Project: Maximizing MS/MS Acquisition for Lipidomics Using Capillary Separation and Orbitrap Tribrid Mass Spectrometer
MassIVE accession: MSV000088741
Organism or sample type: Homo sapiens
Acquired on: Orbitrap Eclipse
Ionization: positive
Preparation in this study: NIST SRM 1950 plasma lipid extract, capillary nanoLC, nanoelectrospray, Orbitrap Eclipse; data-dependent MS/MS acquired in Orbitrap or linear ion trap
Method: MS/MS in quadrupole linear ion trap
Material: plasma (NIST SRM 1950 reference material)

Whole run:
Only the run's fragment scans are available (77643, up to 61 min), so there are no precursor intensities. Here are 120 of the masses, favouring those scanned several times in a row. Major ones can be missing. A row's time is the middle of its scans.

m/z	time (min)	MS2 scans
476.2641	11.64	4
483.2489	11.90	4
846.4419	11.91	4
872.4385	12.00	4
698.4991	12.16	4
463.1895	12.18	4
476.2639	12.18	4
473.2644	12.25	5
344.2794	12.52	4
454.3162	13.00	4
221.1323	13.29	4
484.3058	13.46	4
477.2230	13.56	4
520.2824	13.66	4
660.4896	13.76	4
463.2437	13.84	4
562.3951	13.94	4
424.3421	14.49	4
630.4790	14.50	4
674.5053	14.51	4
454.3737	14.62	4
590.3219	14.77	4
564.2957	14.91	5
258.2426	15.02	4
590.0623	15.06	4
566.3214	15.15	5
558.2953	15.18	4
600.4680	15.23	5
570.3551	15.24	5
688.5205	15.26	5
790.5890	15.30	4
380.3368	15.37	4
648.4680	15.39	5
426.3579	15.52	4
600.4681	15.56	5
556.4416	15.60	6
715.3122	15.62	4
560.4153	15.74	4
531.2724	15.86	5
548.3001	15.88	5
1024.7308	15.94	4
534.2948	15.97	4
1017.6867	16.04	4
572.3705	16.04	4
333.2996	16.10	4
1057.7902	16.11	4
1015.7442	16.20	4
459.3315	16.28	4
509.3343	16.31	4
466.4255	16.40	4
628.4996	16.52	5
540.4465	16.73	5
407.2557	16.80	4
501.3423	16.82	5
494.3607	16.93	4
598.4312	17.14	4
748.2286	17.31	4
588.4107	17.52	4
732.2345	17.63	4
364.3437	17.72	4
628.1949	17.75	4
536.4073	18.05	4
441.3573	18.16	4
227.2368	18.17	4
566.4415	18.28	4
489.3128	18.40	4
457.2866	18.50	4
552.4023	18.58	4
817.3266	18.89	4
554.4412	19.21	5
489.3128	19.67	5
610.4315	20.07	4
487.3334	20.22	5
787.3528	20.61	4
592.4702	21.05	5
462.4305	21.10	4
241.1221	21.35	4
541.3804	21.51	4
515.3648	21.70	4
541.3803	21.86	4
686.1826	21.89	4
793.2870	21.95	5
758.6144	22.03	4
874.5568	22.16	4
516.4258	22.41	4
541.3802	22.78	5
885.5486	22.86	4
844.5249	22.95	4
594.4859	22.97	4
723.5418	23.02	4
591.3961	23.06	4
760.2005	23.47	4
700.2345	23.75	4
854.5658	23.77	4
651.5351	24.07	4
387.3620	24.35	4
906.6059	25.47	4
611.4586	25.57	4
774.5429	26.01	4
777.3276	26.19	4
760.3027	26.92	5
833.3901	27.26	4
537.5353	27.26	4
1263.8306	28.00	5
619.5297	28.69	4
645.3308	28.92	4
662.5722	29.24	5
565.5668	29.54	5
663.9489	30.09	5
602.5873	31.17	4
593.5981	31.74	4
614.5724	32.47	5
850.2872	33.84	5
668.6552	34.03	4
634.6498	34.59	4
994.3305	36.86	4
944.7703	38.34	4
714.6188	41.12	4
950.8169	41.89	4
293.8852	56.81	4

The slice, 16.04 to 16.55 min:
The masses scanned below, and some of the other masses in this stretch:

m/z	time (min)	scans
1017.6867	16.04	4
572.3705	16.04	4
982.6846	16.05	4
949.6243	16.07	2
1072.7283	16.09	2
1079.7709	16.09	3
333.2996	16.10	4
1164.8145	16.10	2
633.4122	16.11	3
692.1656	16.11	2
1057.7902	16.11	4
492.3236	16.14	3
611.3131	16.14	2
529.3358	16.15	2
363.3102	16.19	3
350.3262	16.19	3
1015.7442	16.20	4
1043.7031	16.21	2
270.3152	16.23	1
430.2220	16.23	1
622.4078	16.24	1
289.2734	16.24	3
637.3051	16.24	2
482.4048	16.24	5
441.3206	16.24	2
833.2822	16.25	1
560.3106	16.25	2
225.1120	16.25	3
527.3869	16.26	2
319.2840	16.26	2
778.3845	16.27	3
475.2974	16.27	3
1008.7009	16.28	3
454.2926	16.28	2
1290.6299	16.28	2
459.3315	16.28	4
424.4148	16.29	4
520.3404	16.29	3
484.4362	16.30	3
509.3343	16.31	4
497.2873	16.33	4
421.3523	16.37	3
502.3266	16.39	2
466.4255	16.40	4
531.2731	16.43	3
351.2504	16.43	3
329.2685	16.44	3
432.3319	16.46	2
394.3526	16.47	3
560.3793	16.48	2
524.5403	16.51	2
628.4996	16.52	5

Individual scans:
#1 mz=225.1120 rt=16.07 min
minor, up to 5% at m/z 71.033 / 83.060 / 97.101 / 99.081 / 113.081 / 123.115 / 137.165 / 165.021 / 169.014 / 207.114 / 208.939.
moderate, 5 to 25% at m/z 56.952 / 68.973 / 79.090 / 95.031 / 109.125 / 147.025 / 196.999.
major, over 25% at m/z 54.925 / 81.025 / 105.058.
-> Ion formula C12H17O4+; adduct and structure open. This scan alone may not settle the call. Much of the strong signal is not assigned to this ion.

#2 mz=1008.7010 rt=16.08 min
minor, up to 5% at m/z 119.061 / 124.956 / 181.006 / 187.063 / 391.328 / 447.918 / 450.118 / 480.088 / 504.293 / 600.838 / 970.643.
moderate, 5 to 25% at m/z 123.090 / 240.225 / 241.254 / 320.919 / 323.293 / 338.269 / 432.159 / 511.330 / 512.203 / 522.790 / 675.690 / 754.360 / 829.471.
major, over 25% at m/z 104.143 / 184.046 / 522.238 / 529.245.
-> Ion formula C48H104N3O14P2+; adduct and structure open. Another ion of the same compound would help confirm this. Much of the strong signal is not assigned to this ion.

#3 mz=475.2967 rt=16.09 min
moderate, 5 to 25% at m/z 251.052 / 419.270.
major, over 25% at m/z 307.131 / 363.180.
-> Ion formula C28H44O4P+; adduct and structure open. This scan alone may not settle the call. Much of the strong signal is not assigned to this ion.

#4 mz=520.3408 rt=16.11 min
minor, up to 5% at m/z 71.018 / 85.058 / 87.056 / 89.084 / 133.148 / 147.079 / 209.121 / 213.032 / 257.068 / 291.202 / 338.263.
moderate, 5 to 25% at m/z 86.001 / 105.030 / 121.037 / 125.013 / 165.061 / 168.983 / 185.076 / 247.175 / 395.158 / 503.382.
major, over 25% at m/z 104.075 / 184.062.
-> Best ion formula, uncertain: C26H51NO7P+. This scan alone may not settle the call.

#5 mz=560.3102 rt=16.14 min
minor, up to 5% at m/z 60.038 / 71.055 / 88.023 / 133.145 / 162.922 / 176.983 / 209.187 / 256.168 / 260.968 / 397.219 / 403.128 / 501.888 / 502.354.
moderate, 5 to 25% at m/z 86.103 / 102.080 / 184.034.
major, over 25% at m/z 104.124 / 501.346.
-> Best ion formula, uncertain: C26H52KNO7P+. This scan alone may not settle the call. Much of the strong signal is not assigned to this ion.

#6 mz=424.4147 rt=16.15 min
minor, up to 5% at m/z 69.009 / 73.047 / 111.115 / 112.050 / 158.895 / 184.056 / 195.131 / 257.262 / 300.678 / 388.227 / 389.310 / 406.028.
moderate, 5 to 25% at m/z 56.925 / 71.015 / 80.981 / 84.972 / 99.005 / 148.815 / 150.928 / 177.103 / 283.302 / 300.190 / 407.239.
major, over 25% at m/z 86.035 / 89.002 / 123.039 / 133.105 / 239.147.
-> Ion formula C27H54NO2+; adduct and structure open. This scan alone may not settle the call.

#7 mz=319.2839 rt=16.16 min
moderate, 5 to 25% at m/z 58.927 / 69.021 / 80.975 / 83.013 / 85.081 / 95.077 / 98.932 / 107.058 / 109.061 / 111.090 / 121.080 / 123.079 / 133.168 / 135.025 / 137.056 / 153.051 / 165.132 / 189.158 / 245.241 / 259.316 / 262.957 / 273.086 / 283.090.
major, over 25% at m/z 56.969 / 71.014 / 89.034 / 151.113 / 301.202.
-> Ion formula C18H39O4+; adduct and structure open. This scan alone may not settle the call. Much of the strong signal is not assigned to this ion.

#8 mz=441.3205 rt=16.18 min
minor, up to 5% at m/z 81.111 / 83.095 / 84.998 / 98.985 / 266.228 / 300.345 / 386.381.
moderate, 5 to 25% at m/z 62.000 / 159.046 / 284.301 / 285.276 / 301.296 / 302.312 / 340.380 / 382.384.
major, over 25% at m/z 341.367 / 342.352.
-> Best ion formula, uncertain: C25H45O6+. This scan alone may not settle the call. Much of the strong signal is not assigned to this ion.

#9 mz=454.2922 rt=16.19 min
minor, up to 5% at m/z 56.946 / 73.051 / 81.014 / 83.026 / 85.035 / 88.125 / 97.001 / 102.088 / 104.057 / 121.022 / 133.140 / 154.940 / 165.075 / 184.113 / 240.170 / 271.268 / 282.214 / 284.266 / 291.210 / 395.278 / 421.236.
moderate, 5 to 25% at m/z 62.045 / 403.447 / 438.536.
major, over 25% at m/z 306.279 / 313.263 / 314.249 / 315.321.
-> Ion formula C21H45NO7P+; adduct and structure open. This scan alone may not settle the call. Much of the strong signal is not assigned to this ion.

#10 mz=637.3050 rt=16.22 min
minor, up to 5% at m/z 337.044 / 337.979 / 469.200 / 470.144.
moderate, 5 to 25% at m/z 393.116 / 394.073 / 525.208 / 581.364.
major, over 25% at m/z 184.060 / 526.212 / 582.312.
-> Best ion formula, uncertain: C33H51O8P2+. Another ion of the same compound would help confirm this. Much of the strong signal is not assigned to this ion.

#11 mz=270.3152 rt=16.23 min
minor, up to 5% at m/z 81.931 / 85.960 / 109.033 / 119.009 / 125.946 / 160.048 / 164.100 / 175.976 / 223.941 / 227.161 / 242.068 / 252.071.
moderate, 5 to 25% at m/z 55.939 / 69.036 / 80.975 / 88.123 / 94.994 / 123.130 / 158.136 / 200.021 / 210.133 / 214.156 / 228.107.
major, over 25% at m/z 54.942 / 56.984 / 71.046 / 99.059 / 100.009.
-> Best ion formula, uncertain: C18H40N+. Much of the strong signal is not assigned to this ion.

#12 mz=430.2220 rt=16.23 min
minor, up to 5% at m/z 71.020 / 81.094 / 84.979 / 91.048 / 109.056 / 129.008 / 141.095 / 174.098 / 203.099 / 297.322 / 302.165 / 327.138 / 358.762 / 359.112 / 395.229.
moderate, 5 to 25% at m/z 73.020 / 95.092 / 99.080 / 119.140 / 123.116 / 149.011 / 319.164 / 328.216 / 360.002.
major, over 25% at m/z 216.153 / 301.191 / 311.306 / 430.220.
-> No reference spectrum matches. Formula: undetermined.

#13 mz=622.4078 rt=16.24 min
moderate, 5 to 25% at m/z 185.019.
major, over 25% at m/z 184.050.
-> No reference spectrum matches. Candidate ion formulas, none certain: C33H56N3O8+, score 0.08.

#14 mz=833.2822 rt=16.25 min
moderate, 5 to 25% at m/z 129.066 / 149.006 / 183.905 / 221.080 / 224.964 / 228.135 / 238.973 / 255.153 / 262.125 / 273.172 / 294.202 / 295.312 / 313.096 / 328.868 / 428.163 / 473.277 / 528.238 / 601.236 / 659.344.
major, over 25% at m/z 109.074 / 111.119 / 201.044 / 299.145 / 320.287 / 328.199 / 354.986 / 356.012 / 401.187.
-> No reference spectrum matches. Formula: undetermined.

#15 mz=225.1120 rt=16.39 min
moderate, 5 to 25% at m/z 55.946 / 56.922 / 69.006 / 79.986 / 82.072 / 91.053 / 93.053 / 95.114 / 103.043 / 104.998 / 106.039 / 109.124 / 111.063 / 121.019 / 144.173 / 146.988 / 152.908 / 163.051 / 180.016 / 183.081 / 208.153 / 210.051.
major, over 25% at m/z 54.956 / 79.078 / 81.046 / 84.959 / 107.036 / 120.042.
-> Ion formula C12H17O4+; adduct and structure open. This scan alone may not settle the call. Much of the strong signal is not assigned to this ion.

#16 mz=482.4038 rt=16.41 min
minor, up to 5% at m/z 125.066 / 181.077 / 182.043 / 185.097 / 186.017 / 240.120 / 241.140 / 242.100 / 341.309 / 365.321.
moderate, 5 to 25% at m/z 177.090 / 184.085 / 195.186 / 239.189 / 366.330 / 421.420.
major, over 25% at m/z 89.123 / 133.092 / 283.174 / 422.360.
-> Best ion formula, uncertain: C25H56NO7+. This scan alone may not settle the call.

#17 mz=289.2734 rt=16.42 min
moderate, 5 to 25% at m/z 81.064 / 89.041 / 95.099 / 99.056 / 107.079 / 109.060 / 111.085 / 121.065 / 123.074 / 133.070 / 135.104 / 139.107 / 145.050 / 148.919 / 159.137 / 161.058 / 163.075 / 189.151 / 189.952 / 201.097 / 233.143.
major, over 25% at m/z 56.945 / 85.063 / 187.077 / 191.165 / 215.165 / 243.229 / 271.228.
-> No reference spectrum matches. Formula: undetermined.

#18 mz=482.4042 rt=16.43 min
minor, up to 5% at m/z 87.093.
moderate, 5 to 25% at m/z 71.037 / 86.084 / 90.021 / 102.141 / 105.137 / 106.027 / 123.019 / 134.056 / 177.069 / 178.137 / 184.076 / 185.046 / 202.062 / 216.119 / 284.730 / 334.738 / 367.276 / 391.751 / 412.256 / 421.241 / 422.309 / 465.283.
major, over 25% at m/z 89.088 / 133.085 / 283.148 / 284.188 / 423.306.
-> Best ion formula, uncertain: C25H56NO7+. This scan alone may not settle the call. Much of the strong signal is not assigned to this ion.

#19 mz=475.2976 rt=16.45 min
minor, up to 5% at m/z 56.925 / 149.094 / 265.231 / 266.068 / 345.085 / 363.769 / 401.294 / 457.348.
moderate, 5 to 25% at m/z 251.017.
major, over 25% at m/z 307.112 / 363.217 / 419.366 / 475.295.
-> Ion formula C28H44O4P+; adduct and structure open. This scan alone may not settle the call. Much of the strong signal is not assigned to this ion.

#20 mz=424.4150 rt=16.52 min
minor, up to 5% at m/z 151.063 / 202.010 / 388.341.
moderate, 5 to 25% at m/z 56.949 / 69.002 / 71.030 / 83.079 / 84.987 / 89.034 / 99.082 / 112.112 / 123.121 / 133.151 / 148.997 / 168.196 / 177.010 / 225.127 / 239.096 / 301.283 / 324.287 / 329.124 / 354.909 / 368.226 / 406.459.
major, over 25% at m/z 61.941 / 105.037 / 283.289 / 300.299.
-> Best ion formula, uncertain: C27H54NO2+. This scan alone may not settle the call.

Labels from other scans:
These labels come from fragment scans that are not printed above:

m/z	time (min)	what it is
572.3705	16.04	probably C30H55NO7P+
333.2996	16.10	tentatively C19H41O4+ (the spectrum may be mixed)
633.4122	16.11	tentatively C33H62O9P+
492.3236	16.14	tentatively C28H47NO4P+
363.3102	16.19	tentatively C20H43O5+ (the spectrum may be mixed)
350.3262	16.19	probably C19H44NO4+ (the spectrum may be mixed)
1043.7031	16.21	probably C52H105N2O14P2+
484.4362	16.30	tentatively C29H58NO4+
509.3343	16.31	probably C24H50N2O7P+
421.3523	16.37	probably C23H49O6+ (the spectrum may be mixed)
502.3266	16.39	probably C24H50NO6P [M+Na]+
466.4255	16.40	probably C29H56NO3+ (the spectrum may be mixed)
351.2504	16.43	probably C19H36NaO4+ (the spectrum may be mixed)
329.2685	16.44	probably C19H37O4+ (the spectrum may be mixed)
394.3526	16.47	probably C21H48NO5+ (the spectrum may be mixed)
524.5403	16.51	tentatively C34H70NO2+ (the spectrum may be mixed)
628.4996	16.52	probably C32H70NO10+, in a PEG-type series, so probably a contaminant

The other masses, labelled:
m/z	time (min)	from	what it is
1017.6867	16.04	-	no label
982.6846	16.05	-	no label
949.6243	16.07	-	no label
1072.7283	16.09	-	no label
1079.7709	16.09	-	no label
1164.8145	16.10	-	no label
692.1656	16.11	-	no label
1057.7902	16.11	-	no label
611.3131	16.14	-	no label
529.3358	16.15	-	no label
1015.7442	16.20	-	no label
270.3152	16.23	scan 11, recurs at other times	tentatively C18H40N+ (the spectrum may be mixed) (perhaps background, or a peak's tail)
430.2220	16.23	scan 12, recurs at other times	no label (perhaps background, or a peak's tail)
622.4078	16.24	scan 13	no label
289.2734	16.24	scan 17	no label
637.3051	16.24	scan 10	tentatively C33H51O8P2+ (the spectrum may be mixed)
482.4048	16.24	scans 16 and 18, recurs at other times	tentatively C25H56NO7+ (perhaps background, or a peak's tail)
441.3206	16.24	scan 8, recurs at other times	tentatively C25H45O6+ (the spectrum may be mixed) (perhaps background, or a peak's tail)
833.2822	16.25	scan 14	no label
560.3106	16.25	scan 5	tentatively C26H52KNO7P+ (the spectrum may be mixed)
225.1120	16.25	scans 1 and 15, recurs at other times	probably C12H17O4+ (the spectrum may be mixed) (perhaps background, or a peak's tail)
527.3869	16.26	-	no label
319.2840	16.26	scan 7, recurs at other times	probably C18H39O4+ (the spectrum may be mixed) (perhaps background, or a peak's tail)
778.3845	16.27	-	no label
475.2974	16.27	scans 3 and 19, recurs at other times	probably C28H44O4P+ (the spectrum may be mixed) (perhaps background, or a peak's tail)
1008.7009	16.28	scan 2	probably C48H104N3O14P2+ (the spectrum may be mixed)
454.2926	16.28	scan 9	probably C21H45NO7P+ (the spectrum may be mixed)
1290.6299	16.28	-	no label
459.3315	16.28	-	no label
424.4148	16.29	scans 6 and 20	probably C27H54NO2+
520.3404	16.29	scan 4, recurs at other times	tentatively C26H51NO7P+ (perhaps background, or a peak's tail)
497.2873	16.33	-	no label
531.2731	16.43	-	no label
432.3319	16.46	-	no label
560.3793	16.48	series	probably an ethoxylated polymer, in a series with steps of C2H4O